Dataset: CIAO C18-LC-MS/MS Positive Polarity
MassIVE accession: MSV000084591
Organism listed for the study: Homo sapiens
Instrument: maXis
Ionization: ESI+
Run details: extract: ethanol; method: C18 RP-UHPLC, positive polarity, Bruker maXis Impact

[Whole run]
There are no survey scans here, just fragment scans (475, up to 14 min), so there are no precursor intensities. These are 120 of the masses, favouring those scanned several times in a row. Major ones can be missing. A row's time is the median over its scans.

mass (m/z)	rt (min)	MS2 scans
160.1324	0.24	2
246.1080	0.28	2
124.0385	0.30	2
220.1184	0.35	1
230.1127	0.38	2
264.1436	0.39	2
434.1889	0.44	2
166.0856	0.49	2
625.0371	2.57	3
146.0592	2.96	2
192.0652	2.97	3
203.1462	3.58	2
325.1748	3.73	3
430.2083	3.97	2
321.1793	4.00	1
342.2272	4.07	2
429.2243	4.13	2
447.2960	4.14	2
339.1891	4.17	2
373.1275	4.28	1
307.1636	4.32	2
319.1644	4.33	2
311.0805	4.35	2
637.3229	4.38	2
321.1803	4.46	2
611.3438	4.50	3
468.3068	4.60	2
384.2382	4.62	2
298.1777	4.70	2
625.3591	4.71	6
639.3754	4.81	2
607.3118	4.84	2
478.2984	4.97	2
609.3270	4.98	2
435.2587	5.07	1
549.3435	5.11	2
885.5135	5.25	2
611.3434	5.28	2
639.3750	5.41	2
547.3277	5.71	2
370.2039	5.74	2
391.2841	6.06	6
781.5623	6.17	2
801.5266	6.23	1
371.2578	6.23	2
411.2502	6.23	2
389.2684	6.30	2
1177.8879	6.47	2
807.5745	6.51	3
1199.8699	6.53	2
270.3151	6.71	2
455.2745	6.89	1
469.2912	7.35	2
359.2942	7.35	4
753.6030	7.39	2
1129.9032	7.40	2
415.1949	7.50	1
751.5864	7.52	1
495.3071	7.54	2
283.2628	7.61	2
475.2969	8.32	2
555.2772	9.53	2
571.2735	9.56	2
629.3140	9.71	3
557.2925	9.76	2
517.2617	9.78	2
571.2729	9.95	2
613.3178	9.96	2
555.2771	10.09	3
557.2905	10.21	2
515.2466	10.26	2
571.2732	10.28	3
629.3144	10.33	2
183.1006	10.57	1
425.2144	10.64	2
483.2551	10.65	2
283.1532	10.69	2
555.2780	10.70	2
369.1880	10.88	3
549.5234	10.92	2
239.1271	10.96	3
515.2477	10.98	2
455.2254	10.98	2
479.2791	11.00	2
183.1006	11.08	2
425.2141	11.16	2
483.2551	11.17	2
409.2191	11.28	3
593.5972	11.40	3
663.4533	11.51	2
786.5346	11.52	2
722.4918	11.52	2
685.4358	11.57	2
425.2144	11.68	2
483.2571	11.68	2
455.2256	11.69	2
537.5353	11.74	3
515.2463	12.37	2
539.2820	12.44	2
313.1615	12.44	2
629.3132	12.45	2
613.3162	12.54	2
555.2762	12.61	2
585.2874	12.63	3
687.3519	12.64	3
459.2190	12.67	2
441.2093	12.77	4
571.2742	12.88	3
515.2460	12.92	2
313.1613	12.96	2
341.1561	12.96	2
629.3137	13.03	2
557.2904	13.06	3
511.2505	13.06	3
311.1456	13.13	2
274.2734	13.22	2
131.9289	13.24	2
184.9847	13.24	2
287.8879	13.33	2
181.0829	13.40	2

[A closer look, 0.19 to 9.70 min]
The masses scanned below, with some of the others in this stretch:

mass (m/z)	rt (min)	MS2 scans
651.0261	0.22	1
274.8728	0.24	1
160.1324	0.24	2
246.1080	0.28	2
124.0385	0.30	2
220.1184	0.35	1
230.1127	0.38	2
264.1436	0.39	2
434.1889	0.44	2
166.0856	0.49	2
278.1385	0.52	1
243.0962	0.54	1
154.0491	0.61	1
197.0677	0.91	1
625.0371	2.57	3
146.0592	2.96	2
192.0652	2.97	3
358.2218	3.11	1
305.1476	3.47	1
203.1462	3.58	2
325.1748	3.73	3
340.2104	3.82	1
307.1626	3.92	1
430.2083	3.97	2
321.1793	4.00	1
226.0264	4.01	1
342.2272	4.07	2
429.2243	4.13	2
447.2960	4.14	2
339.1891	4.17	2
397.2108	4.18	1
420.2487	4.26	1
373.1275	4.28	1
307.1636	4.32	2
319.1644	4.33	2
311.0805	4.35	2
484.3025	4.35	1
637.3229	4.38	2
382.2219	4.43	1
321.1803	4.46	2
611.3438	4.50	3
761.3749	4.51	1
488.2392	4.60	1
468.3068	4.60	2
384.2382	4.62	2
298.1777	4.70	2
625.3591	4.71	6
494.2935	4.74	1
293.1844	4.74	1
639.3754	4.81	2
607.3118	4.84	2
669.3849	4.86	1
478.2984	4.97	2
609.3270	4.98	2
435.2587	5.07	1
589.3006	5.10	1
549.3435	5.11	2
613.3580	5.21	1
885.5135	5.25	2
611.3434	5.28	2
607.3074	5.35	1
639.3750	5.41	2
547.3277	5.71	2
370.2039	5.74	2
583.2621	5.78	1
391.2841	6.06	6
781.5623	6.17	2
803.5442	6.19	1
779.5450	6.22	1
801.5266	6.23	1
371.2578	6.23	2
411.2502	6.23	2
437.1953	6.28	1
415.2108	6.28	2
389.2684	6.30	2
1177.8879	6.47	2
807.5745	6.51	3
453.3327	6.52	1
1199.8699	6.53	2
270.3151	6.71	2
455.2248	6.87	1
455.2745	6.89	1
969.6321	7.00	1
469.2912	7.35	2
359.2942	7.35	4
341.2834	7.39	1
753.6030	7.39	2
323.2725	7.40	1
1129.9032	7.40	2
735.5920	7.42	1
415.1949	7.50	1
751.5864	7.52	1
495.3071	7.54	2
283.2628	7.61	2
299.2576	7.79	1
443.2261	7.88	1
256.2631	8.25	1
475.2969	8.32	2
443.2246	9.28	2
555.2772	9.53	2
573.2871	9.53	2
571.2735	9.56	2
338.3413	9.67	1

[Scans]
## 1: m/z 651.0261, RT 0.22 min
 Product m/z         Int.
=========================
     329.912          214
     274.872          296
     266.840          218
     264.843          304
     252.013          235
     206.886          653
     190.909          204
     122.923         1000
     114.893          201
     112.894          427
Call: Likely inorganic or metal-containing ion. (p = 0.65)

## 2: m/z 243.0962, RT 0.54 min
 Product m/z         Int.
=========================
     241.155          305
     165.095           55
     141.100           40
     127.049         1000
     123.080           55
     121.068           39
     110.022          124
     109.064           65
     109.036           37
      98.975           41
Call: Small ions: 127.049 C5H7N2O2+, 109.064 C7H9O+. Formula: undetermined. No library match.

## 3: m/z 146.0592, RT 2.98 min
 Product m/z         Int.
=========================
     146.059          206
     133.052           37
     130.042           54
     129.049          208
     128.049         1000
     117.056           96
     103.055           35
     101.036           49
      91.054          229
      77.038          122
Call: Ion formula C9H8NO+; adduct and structure open. (p = 1.00). Class: Isoquinolines and derivatives. May be an in-source fragment.
Assigned peaks:
- 146.059 C9H8NO+ (precursor)
- 128.049 C9H6N+
- 91.054 C7H7+
- 77.038 C6H5+

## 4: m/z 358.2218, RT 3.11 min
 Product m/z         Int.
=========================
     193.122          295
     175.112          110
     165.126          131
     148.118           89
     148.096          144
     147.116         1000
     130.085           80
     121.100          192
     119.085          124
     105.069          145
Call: Likely formula C18H31NO6 ([M+H]+, ion C18H32NO6+). (p = 0.86).
Assigned peaks:
- 193.122 C12H17O2+
- 165.126 C11H17O+
- 148.096 C6H14NO3+
- 147.116 C11H15+
- 130.085 C6H12NO2+
- 119.085 C9H11+
- 105.069 C8H9+

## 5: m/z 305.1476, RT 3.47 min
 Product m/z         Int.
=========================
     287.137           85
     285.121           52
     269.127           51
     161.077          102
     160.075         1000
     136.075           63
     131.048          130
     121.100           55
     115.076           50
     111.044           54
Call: Likely formula C16H20N2O4 ([M+H]+, ion C16H21N2O4+). (p = 0.94). Class: Indoles and derivatives.
Assigned peaks:
- 287.137 C16H19N2O3+
- 269.127 C16H17N2O2+
- 160.075 C10H10NO+
- 136.075 C8H10NO+
- 131.048 C9H7O+
- 111.044 C6H7O2+
Structure candidates for C16H20N2O4 [M+H]+, most likely first:
- 20% O=C(O)CCCCC(=O)NCCc1c[nH]c2ccc(O)cc12 (in silico)
- 80% none of these

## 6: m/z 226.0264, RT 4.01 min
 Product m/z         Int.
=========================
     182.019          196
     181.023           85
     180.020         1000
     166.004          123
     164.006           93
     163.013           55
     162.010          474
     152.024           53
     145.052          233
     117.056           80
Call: Likely formula C10H8ClNO3 ([M+H]+, ion C10H9ClNO3+). (p = 0.99). Class: Indoles and derivatives.
Assigned peaks:
- 180.020 C9H7ClNO+
- 166.004 C8H5ClNO+
- 162.010 C9H5ClN+
- 145.052 C9H7NO+•

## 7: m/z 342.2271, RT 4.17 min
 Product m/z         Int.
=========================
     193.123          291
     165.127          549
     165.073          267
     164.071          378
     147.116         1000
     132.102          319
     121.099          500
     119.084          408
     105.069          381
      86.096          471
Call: Small ions: 165.127 C11H17O+, 147.116 C11H15+, 105.069 C8H9+, 86.096 C5H12N+. Formula: undetermined. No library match.

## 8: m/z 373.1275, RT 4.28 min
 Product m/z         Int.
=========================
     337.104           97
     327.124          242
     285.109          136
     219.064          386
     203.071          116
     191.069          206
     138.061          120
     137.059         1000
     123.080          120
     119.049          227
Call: Likely formula C20H20O7 ([M+H]+, ion C20H21O7+). (p = 0.90).
Assigned peaks:
- 337.104 C20H17O5+
- 219.064 C12H11O4+
- 191.069 C11H11O3+
- 119.049 C8H7O+

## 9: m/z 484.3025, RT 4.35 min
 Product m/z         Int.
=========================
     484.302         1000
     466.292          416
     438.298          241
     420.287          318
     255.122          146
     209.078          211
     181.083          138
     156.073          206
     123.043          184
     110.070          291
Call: Formula: undetermined. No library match.

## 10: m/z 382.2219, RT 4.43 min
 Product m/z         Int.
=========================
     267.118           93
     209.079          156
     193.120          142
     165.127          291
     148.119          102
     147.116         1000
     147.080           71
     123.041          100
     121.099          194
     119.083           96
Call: Ion formula C20H32NO6+; adduct and structure open. (p = 0.97).
Assigned peaks:
- 193.120 C12H17O2+
- 165.127 C11H17O+
- 147.116 C11H15+
- 147.080 C10H11O+

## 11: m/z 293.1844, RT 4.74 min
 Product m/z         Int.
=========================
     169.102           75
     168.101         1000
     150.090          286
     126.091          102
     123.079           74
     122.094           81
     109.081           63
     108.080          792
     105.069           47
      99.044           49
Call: Ion formula C16H25N2O3+; adduct and structure open. (p = 0.98).
Assigned peaks:
- 168.101 C9H14NO2+
- 150.090 C9H12NO+
- 126.091 C7H12NO+
- 108.080 C7H10N+
- 105.069 C8H9+

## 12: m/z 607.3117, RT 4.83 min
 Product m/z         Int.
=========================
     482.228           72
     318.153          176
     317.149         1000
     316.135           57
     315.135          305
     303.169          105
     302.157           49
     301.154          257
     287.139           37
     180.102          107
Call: Likely formula C33H42N4O7 ([M+H]+, ion C33H43N4O7+). (p = 0.98). Class: Tetrapyrroles and derivatives.
Assigned peaks:
- 482.228 C31H32NO4+
- 317.149 C17H21N2O4+
- 315.135 C20H17N3O+•
- 303.169 C17H23N2O3+
- 301.154 C17H21N2O3+
- 180.102 C10H14NO2+
Structure candidates for C33H42N4O7 [M+H]+, most likely first:
- 8% C=CC1=C(C)C(Cc2[nH]c(Cc3[nH]c(C=C4NC(=O)C(C)C4CC)c(C)c3CCC(=O)O)c(CC(O)C(=O)O)c2C)NC1=O
- 4% C=CC1=C(C)C(Cc2[nH]c(Cc3[nH]c(C=C4NC(=O)C(C)C4CCO)c(C)c3CCC(=O)O)c(CCC(=O)O)c2C)NC1=O
- 4% C=CC1=C(C)C(Cc2[nH]c(Cc3[nH]c(C=C4NC(=O)C(C)C4C(C)O)c(C)c3CCC(=O)O)c(CCC(=O)O)c2C)NC1=O
- 3% CC=C1C(=O)NC(Cc2[nH]c(Cc3[nH]c(C=C4NC(=O)C(C)C4CC)c(C)c3CCC(=O)O)c(CCC(=O)O)c2C)C1=CO
- 81% none of these

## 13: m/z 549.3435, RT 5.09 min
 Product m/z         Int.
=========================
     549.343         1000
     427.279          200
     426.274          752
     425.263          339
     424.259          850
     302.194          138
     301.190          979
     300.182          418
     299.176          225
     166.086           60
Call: Likely formula C32H44N4O4 ([M+H]+, ion C32H45N4O4+). (p = 0.96). Class: Tetrapyrroles and derivatives.
Assigned peaks:
- 549.343 C32H45N4O4+ (precursor)
- 424.259 C30H34NO+
- 301.190 C18H25N2O2+
- 300.182 C18H24N2O2+•
- 299.176 C23H23+

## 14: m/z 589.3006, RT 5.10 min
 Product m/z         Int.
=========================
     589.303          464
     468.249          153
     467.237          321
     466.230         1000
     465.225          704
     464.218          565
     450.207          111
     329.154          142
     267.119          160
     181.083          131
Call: Likely formula C33H40N4O6 ([M+H]+, ion C33H41N4O6+). (p = 0.92). Class: Tetrapyrroles and derivatives.
Assigned peaks:
- 467.237 C26H33N3O5+•
- 466.230 C26H32N3O5+
- 465.225 C28H33O6+
- 464.218 C31H30NO3+
- 267.119 C12H17N3O4+•
Structure candidates for C33H40N4O6 [M+H]+, most likely first:
- 14% CC=C1C(=CC2=NC(=Cc3[nH]c(CC4NC(=O)C(CC)=C4C)c(C)c3CCC(=O)O)C(CCC(=O)O)=C2C)NC(=O)C1C (in silico)
- 86% none of these

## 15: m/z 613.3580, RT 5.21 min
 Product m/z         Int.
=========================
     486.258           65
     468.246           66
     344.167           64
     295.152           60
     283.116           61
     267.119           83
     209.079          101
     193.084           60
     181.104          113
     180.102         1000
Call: Ion formula probably C33H49N4O7+. A better scan would help confirm this.

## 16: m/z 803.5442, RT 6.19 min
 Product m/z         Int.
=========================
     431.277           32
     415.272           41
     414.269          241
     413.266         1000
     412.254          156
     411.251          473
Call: Ion formula C48H76NaO8+; adduct and structure open. (p = 1.00). Class: Steroids and steroid derivatives.
Assigned peaks:
- 413.266 C26H37O4+
- 411.251 C26H35O4+

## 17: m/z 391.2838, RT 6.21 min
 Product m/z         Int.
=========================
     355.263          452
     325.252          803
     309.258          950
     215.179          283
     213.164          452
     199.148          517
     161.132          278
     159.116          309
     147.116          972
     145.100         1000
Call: Ion formula C24H39O4+; adduct and structure open. (p = 1.00). Class: Steroids and steroid derivatives. May be an in-source fragment.
Assigned peaks:
- 215.179 C16H23+
- 199.148 C15H19+
- 161.132 C12H17+
- 159.116 C12H15+
- 147.116 C11H15+
- 145.100 C11H13+

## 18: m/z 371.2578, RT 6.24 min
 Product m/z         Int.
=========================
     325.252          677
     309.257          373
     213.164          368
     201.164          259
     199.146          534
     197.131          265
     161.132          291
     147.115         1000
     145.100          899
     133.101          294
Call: Ion formula C24H35O3+; adduct and structure open. (p = 1.00). Class: Steroids and steroid derivatives.
Assigned peaks:
- 325.252 C23H33O+
- 199.146 C15H19+
- 197.131 C15H17+
- 147.115 C11H15+
- 145.100 C11H13+
- 133.101 C10H13+

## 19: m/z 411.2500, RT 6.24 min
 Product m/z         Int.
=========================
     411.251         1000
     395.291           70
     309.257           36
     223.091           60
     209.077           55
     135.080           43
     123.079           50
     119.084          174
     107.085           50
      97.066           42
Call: Small ions: 135.080 C9H11O+, 119.084 C9H11+, 107.085 C8H11+. Formula: undetermined. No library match.

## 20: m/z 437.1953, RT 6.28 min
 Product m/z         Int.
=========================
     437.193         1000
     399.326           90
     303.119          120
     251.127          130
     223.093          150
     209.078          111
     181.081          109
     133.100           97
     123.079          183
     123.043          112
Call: Small ions: 133.100 C10H13+. Formula: undetermined. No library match.

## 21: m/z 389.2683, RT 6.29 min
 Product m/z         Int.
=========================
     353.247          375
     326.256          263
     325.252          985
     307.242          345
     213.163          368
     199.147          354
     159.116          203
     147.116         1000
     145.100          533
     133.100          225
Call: Ion formula C24H37O4+; adduct and structure open. (p = 1.00). Class: Steroids and steroid derivatives.
Assigned peaks:
- 325.252 C23H33O+
- 213.163 C16H21+
- 199.147 C15H19+
- 159.116 C12H15+
- 147.116 C11H15+
- 145.100 C11H13+
- 133.100 C10H13+

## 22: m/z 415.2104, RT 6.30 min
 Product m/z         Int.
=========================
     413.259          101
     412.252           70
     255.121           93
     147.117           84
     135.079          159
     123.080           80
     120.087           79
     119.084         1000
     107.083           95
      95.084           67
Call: Ion formula C24H31O6+; adduct and structure open. (p = 0.97).
Assigned peaks:
- 147.117 C11H15+
- 135.079 C9H11O+
- 119.084 C9H11+
- 95.084 C7H11+
Structure candidates, most likely first:
- 18% COCC(Cc1ccc(OC)c(OC)c1)C(COC)Cc1cc(OC)c2c(c1)OCO2 as [M+H-H2O]+
- 13% Dimethyldibenzylidene sorbitol, Cc1ccc(C2OC3COC(c4ccc(C)c(C)c4)OC3C(C(O)CO)O2)cc1C as [M+H]+
- 69% none of these

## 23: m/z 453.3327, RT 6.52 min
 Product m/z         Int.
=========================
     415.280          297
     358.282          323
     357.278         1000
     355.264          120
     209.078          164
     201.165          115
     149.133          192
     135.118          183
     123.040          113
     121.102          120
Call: Formula: undetermined. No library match.

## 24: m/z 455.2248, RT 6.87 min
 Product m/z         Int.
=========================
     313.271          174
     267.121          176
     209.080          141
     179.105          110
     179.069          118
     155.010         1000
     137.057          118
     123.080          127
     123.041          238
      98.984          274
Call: Formula: undetermined. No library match.

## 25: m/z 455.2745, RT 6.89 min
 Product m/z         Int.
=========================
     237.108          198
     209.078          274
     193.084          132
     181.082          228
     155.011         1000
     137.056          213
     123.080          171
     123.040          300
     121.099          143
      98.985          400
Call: Ion formula probably C21H44O8P+. A better scan would help confirm this.

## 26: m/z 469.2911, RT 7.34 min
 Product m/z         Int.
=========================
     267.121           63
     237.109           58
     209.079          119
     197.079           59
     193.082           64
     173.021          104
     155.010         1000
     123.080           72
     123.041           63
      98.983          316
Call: Probably LPG O-16:1, C22H45O8P, as [M+H]+. A better scan would help confirm this. (p = 0.71).
Assigned peaks:
- 155.010 C3H8O5P+
- 98.983 H4O4P+

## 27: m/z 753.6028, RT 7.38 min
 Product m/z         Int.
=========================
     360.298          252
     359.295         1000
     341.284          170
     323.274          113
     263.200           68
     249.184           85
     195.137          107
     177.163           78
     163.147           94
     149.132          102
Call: Ion formula C48H81O6+; adduct and structure open. A better scan would help confirm this.

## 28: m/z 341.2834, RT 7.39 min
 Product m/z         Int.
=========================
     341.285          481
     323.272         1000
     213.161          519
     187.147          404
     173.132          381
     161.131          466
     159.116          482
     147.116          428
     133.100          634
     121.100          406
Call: Ion formula C24H37O+; adduct and structure open. (p = 1.00). Class: Steroids and steroid derivatives.
Assigned peaks:
- 341.285 C24H37O+ (precursor)
- 323.272 C24H35+
- 187.147 C14H19+
- 173.132 C13H17+
- 161.131 C12H17+
- 159.116 C12H15+
- 147.116 C11H15+
- 133.100 C10H13+

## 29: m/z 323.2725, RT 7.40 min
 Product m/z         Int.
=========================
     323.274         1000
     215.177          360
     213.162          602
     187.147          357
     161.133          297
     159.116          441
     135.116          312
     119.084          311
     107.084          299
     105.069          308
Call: Small ions: 159.116 C12H15+, 135.116 C10H15+, 105.069 C8H9+. Formula: undetermined. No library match.

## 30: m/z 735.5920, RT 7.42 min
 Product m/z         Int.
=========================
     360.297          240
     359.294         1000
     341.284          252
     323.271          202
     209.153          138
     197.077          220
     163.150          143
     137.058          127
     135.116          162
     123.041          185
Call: Ion formula probably C48H79O5+.

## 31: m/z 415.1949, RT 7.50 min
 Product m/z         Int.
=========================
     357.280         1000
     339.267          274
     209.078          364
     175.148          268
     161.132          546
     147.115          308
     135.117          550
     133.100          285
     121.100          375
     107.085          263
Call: Small ions: 161.132 C12H17+, 135.117 C10H15+, 133.100 C10H13+, 107.085 C8H11+. Formula: undetermined. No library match.

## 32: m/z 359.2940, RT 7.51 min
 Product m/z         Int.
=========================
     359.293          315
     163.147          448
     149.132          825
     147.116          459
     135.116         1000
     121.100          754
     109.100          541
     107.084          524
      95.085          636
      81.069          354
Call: Putatively Lithocholic acid (C24H40O3, [M+H-H2O]+): CC(CCC(=O)O)C1CCC2C3CCC4CC(O)CCC4(C)C3CCC12C. Belongs to Lipids and lipid-like molecules / Steroids and steroid derivatives.
Assigned peaks:
- 359.293 C24H39O2+ (precursor)
- 163.147 C12H19+
- 149.132 C11H17+
- 147.116 C11H15+
- 135.116 C10H15+
- 109.100 C8H13+
- 107.084 C8H11+
- 95.085 C7H11+
- 81.069 C6H9+

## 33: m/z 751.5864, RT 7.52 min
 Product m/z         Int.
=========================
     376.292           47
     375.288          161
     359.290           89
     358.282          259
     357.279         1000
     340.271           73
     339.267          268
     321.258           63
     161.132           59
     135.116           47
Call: Ion formula probably C48H79O6+.

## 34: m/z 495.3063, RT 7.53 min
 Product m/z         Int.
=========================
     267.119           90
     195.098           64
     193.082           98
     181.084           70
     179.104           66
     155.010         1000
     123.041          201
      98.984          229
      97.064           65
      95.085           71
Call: Likely formula C24H47O8P ([M+H]+, ion C24H48O8P+). A better scan would help confirm this. (p = 0.78).
Assigned peaks:
- 155.010 C3H8O5P+
- 98.984 H4O4P+
- 97.064 C6H9O+
- 95.085 C7H11+

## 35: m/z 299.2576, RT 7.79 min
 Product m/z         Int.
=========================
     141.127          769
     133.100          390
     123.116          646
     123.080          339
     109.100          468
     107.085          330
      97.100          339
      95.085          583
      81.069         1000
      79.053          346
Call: Tentatively 10-Oxooctadecanoic acid, CCCCCCCCC(=O)CCCCCCCCC(=O)O (C18H34O3, [M+H]+). (p = 0.64). Class: Fatty Acyls.
Assigned peaks:
- 141.127 C9H17O+
- 133.100 C10H13+
- 123.116 C9H15+
- 109.100 C8H13+
- 107.085 C8H11+
- 97.100 C7H13+
- 95.085 C7H11+
- 81.069 C6H9+
- 79.053 C6H7+
Structure candidates for C18H34O3 [M+H]+, most likely first:
- 64% 10-Oxooctadecanoic acid, CCCCCCCCC(=O)CCCCCCCCC(=O)O
- 36% none of these

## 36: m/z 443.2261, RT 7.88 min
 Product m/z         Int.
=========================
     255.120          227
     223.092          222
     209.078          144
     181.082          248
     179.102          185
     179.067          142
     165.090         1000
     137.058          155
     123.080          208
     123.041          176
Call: Small ions: 165.090 C10H13O2+. Formula: undetermined. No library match.

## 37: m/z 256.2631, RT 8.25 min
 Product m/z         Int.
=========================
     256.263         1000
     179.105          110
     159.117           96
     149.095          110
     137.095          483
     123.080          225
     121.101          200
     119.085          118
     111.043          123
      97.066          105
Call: Ion formula probably C16H34NO+. A better scan would help confirm this.

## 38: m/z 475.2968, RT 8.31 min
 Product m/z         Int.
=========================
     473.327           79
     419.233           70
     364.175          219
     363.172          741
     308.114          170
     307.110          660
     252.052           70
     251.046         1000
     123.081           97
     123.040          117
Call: Likely formula C28H43O4P ([M+H]+, ion C28H44O4P+).

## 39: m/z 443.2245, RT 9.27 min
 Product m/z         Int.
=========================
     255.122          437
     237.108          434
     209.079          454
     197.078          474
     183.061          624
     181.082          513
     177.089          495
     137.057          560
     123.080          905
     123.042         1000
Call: Likely formula C20H36O9 ([M+Na]+, ion C20H36NaO9+). (p = 0.70).
Assigned peaks:
- 183.061 C7H12NaO4+

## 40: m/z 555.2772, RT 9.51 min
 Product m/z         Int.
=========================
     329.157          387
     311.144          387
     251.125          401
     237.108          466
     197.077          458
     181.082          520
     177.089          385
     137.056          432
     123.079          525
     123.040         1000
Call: Formula: undetermined. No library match.

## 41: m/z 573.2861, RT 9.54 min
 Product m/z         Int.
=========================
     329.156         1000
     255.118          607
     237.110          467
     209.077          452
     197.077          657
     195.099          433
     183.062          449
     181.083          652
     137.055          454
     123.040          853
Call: Formula: undetermined. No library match.

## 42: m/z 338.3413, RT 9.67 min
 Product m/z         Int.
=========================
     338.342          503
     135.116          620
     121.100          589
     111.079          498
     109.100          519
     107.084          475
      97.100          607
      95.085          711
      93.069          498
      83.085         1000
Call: Ranked ion formulas (unconfirmed): C22H44NO+ 0.88. Top candidate: [M+H]+ of C22H43NO. If C22H44NO+: fragments: 135.116 C10H15+, 111.079 C7H11O+, 109.100 C8H13+, 107.084 C8H11+, 97.100 C7H13+, 95.085 C7H11+, 93.069 C7H9+, 83.085 C6H11+. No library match.

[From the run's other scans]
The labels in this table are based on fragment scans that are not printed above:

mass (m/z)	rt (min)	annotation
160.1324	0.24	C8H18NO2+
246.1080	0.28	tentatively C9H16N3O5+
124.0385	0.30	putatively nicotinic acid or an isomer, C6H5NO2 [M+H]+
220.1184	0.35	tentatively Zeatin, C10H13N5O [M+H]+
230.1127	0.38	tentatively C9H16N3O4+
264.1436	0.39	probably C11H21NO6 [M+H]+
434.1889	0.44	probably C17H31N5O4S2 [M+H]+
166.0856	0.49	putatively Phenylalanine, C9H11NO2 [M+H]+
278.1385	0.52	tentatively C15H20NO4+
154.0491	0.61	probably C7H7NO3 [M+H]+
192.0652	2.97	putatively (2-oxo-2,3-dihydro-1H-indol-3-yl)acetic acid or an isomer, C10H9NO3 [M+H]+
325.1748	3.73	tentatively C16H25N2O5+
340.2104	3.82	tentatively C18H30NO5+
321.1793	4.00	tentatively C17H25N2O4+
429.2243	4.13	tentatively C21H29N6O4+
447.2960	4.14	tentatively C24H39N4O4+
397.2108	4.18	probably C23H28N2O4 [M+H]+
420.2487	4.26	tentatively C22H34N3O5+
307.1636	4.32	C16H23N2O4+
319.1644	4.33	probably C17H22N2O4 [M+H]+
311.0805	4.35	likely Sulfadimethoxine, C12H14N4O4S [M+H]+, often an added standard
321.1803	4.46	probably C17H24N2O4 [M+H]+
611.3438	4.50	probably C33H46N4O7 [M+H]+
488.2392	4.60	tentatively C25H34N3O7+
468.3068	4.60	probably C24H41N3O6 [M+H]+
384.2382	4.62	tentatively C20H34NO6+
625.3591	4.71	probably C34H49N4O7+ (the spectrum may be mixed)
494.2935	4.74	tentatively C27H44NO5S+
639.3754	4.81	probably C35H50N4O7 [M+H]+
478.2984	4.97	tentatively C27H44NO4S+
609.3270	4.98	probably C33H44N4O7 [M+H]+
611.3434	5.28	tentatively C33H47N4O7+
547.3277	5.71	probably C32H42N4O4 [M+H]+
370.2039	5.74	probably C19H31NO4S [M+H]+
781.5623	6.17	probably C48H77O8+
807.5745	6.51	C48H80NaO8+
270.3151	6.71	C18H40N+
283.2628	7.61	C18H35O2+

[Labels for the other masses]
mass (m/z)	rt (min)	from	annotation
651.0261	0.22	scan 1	probably an inorganic or metal-containing ion
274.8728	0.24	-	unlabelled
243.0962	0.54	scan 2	unlabelled
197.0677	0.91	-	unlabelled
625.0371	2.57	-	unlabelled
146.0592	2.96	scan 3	C9H8NO+
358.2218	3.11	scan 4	probably C18H31NO6 [M+H]+
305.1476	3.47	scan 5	probably C16H20N2O4 [M+H]+
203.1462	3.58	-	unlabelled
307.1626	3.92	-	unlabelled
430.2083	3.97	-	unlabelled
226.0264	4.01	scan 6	probably C10H8ClNO3 [M+H]+
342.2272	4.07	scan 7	unlabelled
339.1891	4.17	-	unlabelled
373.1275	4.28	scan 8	probably C20H20O7 [M+H]+
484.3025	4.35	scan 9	unlabelled
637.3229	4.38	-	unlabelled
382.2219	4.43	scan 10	C20H32NO6+
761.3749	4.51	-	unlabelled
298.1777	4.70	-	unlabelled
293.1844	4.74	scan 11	C16H25N2O3+
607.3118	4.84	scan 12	probably C33H42N4O7 [M+H]+
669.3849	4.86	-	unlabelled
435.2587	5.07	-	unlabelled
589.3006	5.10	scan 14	probably C33H40N4O6 [M+H]+
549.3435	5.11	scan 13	probably C32H44N4O4 [M+H]+
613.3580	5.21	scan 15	tentatively C33H49N4O7+
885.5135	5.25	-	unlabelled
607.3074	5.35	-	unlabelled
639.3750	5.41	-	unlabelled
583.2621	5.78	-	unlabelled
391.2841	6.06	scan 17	C24H39O4+
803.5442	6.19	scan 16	C48H76NaO8+
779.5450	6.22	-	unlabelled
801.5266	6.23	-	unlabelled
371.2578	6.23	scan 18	C24H35O3+
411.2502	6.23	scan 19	unlabelled
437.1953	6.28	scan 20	unlabelled
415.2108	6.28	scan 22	C24H31O6+
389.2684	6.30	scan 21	C24H37O4+
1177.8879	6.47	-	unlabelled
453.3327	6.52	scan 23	unlabelled
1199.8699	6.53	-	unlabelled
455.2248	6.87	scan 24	unlabelled
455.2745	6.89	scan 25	tentatively C21H44O8P+
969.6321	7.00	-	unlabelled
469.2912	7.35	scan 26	likely LPG O-16:1, C22H45O8P [M+H]+
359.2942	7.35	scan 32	putatively Lithocholic acid, C24H40O3 [M+H-H2O]+
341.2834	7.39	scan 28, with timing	probably [M+H-2H2O]+ of the molecule that gives 359.2942 (putatively Lithocholic acid)
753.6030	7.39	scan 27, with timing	probably [2M+H]+ of the molecule that gives 359.2942 (putatively Lithocholic acid)
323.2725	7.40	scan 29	unlabelled
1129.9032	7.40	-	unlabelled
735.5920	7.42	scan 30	tentatively C48H79O5+
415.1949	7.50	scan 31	unlabelled
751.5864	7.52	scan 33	tentatively C48H79O6+
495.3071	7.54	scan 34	probably C24H47O8P [M+H]+
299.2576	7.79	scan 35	tentatively 10-Oxooctadecanoic acid, C18H34O3 [M+H]+
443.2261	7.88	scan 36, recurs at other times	unlabelled (perhaps background, or a peak's tail)
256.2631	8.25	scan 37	tentatively C16H34NO+
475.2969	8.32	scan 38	probably C28H43O4P [M+H]+
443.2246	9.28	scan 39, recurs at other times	probably C20H36O9 [M+Na]+ (perhaps background, or a peak's tail)
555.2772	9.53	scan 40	unlabelled
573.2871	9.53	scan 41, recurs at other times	unlabelled (perhaps background, or a peak's tail)
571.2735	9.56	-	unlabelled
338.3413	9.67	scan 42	unlabelled

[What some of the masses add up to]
- At 7.35 min, 3 masses probably come from one molecule, putatively Lithocholic acid (C24H40O3): 359.2942 [M+H-H2O]+, 341.2834 [M+H-2H2O]+ and 753.6030 [2M+H]+.